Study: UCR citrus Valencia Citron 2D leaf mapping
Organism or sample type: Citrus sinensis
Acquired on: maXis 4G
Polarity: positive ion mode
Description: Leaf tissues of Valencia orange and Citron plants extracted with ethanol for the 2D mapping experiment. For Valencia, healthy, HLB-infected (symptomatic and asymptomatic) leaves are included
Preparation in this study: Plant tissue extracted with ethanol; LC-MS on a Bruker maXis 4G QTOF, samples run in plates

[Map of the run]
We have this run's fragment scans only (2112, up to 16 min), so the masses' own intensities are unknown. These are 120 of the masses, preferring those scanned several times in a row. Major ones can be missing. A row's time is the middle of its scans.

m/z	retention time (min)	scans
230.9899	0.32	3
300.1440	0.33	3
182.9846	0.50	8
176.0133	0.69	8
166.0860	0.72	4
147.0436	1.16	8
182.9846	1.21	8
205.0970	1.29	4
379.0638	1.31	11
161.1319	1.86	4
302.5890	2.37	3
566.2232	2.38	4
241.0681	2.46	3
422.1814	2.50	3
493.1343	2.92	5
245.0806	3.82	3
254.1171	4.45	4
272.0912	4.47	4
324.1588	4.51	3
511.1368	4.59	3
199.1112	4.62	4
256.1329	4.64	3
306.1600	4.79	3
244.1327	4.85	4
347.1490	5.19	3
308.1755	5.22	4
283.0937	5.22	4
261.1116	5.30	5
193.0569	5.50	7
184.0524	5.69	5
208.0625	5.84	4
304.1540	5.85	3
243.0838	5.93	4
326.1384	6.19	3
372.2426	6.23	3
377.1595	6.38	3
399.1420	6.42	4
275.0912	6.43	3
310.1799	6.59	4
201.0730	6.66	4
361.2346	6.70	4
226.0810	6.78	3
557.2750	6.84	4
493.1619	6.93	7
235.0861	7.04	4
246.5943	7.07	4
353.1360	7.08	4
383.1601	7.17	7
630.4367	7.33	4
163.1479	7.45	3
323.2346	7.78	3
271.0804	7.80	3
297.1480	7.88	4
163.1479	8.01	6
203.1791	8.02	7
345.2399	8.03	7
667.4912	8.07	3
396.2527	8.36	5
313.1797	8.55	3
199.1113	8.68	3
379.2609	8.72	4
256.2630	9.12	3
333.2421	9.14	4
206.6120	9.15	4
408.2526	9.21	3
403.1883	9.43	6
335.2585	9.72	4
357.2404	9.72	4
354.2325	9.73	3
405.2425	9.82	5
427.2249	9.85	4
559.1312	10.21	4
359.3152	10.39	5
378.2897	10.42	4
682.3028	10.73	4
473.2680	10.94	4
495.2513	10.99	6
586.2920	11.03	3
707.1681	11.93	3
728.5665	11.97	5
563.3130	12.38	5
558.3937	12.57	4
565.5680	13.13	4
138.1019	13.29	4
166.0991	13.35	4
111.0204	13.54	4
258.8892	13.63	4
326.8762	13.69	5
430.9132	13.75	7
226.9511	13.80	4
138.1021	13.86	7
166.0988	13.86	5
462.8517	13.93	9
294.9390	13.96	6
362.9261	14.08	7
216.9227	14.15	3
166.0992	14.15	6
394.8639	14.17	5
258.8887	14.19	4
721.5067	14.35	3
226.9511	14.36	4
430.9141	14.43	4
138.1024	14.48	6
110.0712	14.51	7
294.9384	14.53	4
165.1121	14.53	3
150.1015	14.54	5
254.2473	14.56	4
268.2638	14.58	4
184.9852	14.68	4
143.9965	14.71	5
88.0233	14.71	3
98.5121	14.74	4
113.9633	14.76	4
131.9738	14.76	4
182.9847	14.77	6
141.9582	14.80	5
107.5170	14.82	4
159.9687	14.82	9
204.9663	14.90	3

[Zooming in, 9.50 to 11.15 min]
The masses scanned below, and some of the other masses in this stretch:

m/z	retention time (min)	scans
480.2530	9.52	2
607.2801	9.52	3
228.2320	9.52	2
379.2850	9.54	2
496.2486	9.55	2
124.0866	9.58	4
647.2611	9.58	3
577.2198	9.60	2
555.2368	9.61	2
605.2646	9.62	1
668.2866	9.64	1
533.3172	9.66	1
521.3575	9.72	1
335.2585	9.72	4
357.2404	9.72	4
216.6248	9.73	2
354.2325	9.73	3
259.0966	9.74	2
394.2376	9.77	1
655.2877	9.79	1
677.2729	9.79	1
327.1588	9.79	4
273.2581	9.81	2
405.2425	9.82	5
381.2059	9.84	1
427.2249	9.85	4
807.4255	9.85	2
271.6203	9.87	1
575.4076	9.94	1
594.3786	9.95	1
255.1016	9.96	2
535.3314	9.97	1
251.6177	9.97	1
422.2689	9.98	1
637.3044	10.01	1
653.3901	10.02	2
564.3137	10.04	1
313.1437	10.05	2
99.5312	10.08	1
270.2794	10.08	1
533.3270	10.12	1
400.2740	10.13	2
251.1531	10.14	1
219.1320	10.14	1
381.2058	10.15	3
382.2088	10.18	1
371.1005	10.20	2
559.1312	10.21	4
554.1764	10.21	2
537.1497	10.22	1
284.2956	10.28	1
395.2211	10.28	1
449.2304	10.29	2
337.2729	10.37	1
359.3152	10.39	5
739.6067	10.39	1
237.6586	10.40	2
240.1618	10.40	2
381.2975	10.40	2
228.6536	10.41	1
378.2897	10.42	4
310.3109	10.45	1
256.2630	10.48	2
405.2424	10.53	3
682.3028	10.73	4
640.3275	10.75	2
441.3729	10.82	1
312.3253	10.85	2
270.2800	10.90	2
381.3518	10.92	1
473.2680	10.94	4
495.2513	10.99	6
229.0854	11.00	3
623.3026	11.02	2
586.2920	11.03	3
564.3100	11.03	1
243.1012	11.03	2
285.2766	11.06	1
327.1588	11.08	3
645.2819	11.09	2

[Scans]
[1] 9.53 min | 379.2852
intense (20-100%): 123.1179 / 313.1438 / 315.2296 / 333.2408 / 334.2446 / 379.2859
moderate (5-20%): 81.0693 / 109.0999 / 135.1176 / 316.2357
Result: C23H39O4+; most likely C23H38O4 as [M+H]+. No structure assigned.
Annotated peaks:
- m/z 379.2859 precursor
- m/z 333.2408 C21H33O3+
- m/z 315.2296 C21H31O2+
- m/z 135.1176 C10H15+
- m/z 123.1179 C9H15+
- m/z 109.0999 C8H13+
- m/z 81.0693 C6H9+

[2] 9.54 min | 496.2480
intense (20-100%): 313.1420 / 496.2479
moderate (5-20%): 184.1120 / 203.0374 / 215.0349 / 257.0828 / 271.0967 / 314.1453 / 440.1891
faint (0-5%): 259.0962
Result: Tentative composition C32H34NO4+.
Annotated peaks:
- m/z 496.2479 precursor
- m/z 313.1420 C19H21O4+
- m/z 271.0967 C16H15O4+
- m/z 259.0962 C15H15O4+
- m/z 215.0349 C12H7O4+
- m/z 184.1120 C13H14N+

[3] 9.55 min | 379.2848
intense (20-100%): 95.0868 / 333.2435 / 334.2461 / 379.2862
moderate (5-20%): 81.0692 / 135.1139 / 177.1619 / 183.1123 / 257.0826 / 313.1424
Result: Tentative composition C23H39O4+.

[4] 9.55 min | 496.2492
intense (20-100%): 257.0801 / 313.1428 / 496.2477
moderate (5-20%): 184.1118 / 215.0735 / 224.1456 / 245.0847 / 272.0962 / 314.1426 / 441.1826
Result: Tentative composition C32H34NO4+. This scan alone may not settle the call.
Annotated peaks:
- m/z 496.2477 precursor
- m/z 313.1428 C19H21O4+
- m/z 257.0801 C15H13O4+
- m/z 184.1118 C13H14N+

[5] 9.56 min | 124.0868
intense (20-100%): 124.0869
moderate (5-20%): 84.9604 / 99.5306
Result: Ion formula C6H10N3+; adduct and structure open. This scan alone may not settle the call.

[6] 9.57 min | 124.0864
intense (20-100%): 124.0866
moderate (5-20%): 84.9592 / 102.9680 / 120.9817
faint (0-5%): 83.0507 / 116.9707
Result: Tentative composition C6H10N3+.

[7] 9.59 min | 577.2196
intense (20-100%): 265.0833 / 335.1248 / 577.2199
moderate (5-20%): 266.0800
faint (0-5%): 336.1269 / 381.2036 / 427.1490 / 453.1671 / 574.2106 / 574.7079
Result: C34H34NaO7+; most likely C34H34O7 as [M+Na]+. No structure assigned. Class: Coumarins and derivatives. This scan alone may not settle the call.
Annotated peaks:
- m/z 577.2199 precursor
- m/z 427.1490 C25H24NaO5+
Chance of each structure for C34H34O7 [M+Na]+:
- C=CC(C)(C)c1c2c3c(c4ccc(=O)oc14)OC(C)(C=Cc1c(OC)ccc4ccc(=O)oc14)CC3CC(C)(C)O2, p=11%
- C=CC(C)(C)c1c2c3c(c4ccc(=O)oc14)OC(C)(C=Cc1cc4ccc(=O)oc4cc1OC)CC3CC(C)(C)O2 (in silico), p=6%
- not listed, p=83%

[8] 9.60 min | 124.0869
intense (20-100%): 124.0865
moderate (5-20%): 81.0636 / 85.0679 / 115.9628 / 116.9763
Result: Tentative composition C6H10N3+.

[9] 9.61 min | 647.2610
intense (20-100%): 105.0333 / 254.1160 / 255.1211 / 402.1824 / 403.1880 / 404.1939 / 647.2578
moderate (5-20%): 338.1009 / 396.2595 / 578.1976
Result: C38H40NaO8+; most likely C38H40O8 as [M+Na]+. No structure assigned. Class: Coumarins and derivatives. This scan alone may not settle the call.
Annotated peaks:
- m/z 647.2578 precursor
- m/z 105.0333 C7H5O+
Chance of each structure for C38H40O8 [M+Na]+:
- C=CC(C)(C)c1cc2c(OC3c4c(ccc5ccc(=O)oc45)OC(C)(C)C3O)c3c(c(C(C)(C)C=C)c2oc1=O)OC(C)(C)C=C3, p=24%
- not listed, p=76%

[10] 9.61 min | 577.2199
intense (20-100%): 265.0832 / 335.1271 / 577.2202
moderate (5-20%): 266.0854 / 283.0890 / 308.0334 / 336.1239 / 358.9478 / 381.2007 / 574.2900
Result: Ion formula C34H34NaO7+; adduct and structure open. This scan alone may not settle the call.

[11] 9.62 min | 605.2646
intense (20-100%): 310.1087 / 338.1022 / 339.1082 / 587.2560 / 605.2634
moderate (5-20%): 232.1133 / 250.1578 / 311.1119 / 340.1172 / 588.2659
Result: Ranked ion formulas (unconfirmed): C37H37N2O6+, score 0.28. Precursor loses H2O to 587.2560.

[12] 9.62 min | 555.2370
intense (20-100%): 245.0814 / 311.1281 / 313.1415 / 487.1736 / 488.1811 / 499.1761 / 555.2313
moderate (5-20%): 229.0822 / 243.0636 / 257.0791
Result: Appears at about the same time as scan 7, and the two masses fit one molecule, C34H34O7, as [M+Na]+ there and [M+H]+ here. So this ion is probably C34H35O7+.
Annotated peaks:
- m/z 555.2313 precursor
- m/z 499.1761 C30H27O7+
- m/z 487.1736 C29H27O7+
- m/z 313.1415 C19H21O4+
- m/z 311.1281 C19H19O4+
- m/z 257.0791 C15H13O4+
- m/z 245.0814 C14H13O4+
- m/z 243.0636 C14H11O4+

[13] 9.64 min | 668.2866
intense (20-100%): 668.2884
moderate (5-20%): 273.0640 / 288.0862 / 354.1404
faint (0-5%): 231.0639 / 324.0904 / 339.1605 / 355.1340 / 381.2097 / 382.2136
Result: C39H42NO9+; most likely C39H41NO9 as [M+H]+. No structure assigned. Class: Quinolines and derivatives. This scan alone may not settle the call.
Annotated peaks:
- m/z 668.2884 precursor
- m/z 382.2136 C27H28NO+
- m/z 355.1340 C24H19O3+
- m/z 288.0862 C15H14NO5+
- m/z 231.0639 C13H11O4+
Chance of each structure for C39H41NO9 [M+H]+:
- C=CC(C)(C)c1cc2c(O)c3c(c(C(C)(C)C=C)c2oc1=O)OC(C)(C)CC3c1c(OC)cc(O)c2c(=O)c3ccc(O)c(OC)c3[nH]c12, p=15%
- not listed, p=85%

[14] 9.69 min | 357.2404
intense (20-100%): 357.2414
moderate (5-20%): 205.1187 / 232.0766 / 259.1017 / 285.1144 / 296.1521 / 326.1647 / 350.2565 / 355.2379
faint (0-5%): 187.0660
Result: Ion formula C21H34NaO3+; adduct and structure open. This ion alone may not settle the call.

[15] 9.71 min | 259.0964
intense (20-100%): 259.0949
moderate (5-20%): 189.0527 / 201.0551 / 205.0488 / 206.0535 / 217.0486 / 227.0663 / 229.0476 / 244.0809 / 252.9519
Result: C15H15O4+; most likely C15H14O4 as [M+H]+. No structure assigned.

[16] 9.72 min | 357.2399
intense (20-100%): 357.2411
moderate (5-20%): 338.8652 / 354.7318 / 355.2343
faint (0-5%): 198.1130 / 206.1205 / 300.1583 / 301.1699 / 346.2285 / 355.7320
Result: Ion formula C21H34NaO3+; adduct and structure open. This ion alone may not settle the call.

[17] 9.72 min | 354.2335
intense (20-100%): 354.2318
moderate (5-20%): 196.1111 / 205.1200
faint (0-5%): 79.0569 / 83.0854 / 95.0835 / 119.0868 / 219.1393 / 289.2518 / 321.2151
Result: Low-mass fragments fit 83.0854 C6H11+.

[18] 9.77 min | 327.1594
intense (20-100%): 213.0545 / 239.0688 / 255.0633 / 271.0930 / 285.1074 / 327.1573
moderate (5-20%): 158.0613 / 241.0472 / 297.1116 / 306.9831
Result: C20H23O4+; most likely C20H22O4 as [M+H]+. No structure assigned.

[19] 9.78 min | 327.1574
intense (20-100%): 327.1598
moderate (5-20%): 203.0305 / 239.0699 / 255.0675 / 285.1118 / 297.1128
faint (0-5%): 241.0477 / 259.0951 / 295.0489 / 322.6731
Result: Tentative composition C20H23O4+. This scan alone may not settle the call.

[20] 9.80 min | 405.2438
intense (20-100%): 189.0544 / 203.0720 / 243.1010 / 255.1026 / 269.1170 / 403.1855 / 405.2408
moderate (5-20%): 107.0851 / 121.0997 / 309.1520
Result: No confident match or formula.

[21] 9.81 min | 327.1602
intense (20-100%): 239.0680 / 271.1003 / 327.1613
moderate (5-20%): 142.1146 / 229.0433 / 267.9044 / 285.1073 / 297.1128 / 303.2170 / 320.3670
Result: Tentative composition C20H23O4+.

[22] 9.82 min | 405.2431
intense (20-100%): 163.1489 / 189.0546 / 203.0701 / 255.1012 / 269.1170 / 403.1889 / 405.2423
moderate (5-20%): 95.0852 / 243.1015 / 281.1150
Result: Low-mass fragments fit 163.1489 C12H19+, 95.0852 C7H11+.

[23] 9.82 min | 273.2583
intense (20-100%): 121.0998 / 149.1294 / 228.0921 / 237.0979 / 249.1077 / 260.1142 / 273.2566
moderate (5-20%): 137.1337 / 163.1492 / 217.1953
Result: Ion formula C20H33+; adduct and structure open. This scan alone may not settle the call. Some main peaks are unassigned, so the spectrum may be mixed.

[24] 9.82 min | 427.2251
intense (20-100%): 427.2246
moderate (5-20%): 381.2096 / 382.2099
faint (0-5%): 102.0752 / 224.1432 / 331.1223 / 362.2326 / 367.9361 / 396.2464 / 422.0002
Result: Precursor loses C8H13NO5 to 224.1432.

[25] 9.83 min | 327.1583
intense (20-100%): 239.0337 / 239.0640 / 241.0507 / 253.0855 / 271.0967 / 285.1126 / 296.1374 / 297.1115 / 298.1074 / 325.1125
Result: Ranked ion formulas (unconfirmed): C20H23O4+, score 0.46. Precursor loses C3H6 to 285.1126, C4H8 to 271.0967.

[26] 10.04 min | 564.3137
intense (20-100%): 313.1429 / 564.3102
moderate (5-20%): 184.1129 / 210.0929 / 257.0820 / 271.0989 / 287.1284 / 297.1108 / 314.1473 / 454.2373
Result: Tentative composition C37H42NO4+.
Annotated peaks:
- m/z 564.3102 precursor
- m/z 454.2373 C30H32NO3+
- m/z 313.1429 C19H21O4+
- m/z 297.1108 C18H17O4+
- m/z 287.1284 C17H19O4+
- m/z 257.0820 C15H13O4+
- m/z 184.1129 C13H14N+

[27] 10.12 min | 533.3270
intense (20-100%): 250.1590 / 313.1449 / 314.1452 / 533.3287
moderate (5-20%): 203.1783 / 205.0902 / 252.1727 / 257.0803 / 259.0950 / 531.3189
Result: Ranked ion formulas (unconfirmed): C26H49N2O7S+, score 0.23.

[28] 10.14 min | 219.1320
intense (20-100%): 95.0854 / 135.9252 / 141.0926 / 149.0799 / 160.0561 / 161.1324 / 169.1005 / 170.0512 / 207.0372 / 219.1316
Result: Not annotated.

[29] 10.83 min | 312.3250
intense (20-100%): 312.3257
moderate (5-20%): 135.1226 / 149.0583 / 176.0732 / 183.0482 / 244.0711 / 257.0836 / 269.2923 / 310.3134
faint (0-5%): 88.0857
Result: Tentative composition C20H42NO+. This scan alone may not settle the call.

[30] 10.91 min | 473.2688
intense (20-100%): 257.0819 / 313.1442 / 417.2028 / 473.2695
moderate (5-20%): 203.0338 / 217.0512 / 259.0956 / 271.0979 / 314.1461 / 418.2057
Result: Ranked ion formulas (unconfirmed): C23H41N2O6S+, score 0.14. Precursor loses C4H8 to 417.2028.

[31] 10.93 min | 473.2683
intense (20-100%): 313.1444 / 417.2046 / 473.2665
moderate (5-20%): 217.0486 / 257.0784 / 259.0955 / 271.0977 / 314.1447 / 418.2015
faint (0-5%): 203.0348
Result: Ranked ion formulas (unconfirmed): C23H41N2O6S+, score 0.08. Precursor loses C4H8 to 417.2046.

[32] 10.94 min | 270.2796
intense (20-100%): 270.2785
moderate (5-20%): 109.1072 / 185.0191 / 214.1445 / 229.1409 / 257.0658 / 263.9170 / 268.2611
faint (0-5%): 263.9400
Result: Tentative composition C17H36NO+. This scan alone may not settle the call.

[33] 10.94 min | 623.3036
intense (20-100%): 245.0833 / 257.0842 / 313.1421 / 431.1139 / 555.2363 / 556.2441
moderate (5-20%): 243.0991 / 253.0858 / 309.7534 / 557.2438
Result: Tentative composition C39H43O7+. This scan alone may not settle the call.
Annotated peaks:
- m/z 555.2363 C34H35O7+
- m/z 431.1139 C25H19O7+
- m/z 313.1421 C19H21O4+
- m/z 253.0858 C16H13O3+
- m/z 243.0991 C15H15O3+

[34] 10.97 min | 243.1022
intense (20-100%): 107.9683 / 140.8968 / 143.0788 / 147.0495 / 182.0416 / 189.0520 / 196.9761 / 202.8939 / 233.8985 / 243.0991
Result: Tentative composition C15H15O3+. This scan alone may not settle the call.

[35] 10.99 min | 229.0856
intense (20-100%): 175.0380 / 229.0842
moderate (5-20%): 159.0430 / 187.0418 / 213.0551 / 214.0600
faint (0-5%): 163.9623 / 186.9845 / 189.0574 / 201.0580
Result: C14H13O3+; most likely C14H12O3 as [M+H]+. No structure assigned. Class: Coumarins and derivatives. This scan alone may not settle the call.
Annotated peaks:
- m/z 229.0842 precursor
- m/z 213.0551 C13H9O3+
- m/z 175.0380 C10H7O3+
- m/z 159.0430 C10H7O2+
Chance of each structure for C14H12O3 [M+H]+:
- Seselin, CC1(C)C=Cc2c(ccc3ccc(=O)oc23)O1, p=8%
- angenomalin, C=C(C)C1Cc2c(ccc3ccc(=O)oc23)O1, p=7%
- not listed, p=85%

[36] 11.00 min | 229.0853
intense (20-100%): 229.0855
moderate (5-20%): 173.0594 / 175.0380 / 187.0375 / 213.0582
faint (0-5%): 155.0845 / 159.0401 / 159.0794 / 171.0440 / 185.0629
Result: C14H13O3+; most likely C14H12O3 as [M+H]+. No structure assigned. Class: Coumarins and derivatives. This scan alone may not settle the call.
Annotated peaks:
- m/z 229.0855 precursor
- m/z 187.0375 C11H7O3+
- m/z 175.0380 C10H7O3+
- m/z 173.0594 C11H9O2+
- m/z 171.0440 C11H7O2+
- m/z 159.0794 C11H11O+
- m/z 155.0845 C12H11+
Chance of each structure for C14H12O3 [M+H]+:
- Seselin, CC1(C)C=Cc2c(ccc3ccc(=O)oc23)O1, p=8%
- angenomalin, C=C(C)C1Cc2c(ccc3ccc(=O)oc23)O1, p=7%
- not listed, p=85%

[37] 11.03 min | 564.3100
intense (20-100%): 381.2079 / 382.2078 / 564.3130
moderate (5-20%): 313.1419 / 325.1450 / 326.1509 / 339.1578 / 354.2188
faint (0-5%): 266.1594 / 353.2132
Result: Ranked ion formulas (unconfirmed): C30H47NO7P+, score 0.13.

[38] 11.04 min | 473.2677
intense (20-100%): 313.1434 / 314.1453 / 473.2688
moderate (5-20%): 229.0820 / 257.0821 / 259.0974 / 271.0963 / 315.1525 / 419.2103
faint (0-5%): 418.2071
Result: Ranked ion formulas (unconfirmed): C23H41N2O6S+, score 0.14.

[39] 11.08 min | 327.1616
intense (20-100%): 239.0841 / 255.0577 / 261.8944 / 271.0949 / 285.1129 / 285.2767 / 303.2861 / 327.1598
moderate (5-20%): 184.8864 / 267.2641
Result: Tentative composition C20H23O4+. This scan alone may not settle the call. Some main peaks are unassigned, so the spectrum may be mixed.

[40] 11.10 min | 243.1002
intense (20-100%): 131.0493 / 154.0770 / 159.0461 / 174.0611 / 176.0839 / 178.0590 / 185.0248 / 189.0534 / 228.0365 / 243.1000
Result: Ion formula C15H15O3+; adduct and structure open. This scan alone may not settle the call.

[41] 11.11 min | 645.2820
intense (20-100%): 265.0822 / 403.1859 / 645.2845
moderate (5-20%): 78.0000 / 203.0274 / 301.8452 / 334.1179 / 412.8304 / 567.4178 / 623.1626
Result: Tentative composition C39H42NaO7+. This ion alone may not settle the call.

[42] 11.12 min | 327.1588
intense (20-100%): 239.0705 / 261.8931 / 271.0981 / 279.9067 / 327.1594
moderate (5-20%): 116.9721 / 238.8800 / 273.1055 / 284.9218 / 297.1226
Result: Tentative composition C20H23O4+. Some main peaks are unassigned, so the spectrum may be mixed.

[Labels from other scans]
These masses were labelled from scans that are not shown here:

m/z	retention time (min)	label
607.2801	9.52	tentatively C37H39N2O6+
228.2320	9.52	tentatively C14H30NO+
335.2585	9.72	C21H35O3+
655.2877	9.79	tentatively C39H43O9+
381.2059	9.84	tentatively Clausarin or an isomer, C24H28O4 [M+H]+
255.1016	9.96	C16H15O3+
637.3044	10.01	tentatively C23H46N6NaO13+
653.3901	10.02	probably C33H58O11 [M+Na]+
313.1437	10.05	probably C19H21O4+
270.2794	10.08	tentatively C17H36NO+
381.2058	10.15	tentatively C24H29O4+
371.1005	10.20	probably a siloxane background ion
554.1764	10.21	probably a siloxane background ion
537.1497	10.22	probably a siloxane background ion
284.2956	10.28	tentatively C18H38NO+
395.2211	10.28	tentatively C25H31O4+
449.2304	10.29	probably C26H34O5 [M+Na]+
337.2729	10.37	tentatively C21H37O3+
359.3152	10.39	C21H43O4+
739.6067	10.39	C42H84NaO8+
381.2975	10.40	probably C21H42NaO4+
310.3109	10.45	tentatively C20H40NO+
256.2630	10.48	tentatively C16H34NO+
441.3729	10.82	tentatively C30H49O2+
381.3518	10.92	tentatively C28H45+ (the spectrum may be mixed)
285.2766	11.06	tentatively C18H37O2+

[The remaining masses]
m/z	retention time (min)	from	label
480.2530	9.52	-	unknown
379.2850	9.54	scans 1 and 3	probably C23H38O4 [M+H]+
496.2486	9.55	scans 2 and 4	tentatively C32H34NO4+
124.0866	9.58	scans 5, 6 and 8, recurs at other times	probably C6H10N3+ (perhaps background, or a peak's tail)
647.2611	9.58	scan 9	probably C38H40O8 [M+Na]+
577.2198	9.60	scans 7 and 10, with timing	probably [M+Na]+ of the molecule that gives 555.2368 (C34H34O7)
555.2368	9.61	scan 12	probably C34H34O7 [M+H]+
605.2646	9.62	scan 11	unknown
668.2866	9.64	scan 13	probably C39H41NO9 [M+H]+
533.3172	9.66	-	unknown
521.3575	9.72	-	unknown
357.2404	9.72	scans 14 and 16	probably C21H34NaO3+
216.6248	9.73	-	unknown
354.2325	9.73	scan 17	unknown
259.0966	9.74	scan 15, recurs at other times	probably C15H14O4 [M+H]+ (perhaps background, or a peak's tail)
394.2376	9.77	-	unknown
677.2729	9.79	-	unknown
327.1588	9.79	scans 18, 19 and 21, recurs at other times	probably C20H22O4 [M+H]+ (perhaps background, or a peak's tail)
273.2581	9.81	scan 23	probably C20H33+ (the spectrum may be mixed)
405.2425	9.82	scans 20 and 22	unknown
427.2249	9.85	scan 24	unknown
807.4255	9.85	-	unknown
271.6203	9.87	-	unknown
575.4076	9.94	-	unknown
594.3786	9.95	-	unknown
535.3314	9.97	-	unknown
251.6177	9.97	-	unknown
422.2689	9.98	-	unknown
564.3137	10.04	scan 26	tentatively C37H42NO4+
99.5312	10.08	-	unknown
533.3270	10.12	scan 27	unknown
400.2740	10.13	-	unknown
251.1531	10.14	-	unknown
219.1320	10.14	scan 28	unknown
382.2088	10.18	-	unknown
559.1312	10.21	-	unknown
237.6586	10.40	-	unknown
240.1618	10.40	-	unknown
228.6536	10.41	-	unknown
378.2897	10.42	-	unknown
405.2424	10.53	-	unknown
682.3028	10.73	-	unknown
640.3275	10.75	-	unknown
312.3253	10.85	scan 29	tentatively C20H42NO+
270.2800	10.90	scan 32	tentatively C17H36NO+
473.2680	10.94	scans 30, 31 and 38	unknown
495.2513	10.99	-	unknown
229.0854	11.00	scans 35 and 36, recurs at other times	probably C14H12O3 [M+H]+ (perhaps background, or a peak's tail)
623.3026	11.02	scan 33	tentatively C39H43O7+
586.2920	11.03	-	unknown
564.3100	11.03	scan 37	unknown
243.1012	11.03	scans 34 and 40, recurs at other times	tentatively C15H15O3+ (perhaps background, or a peak's tail)
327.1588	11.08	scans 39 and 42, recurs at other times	tentatively C20H23O4+ (the spectrum may be mixed) (perhaps background, or a peak's tail)
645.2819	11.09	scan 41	tentatively C39H42NaO7+

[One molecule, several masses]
- At 9.61 min, 2 masses probably come from one molecule, C34H34O7: 555.2368 [M+H]+ and 577.2198 [M+Na]+.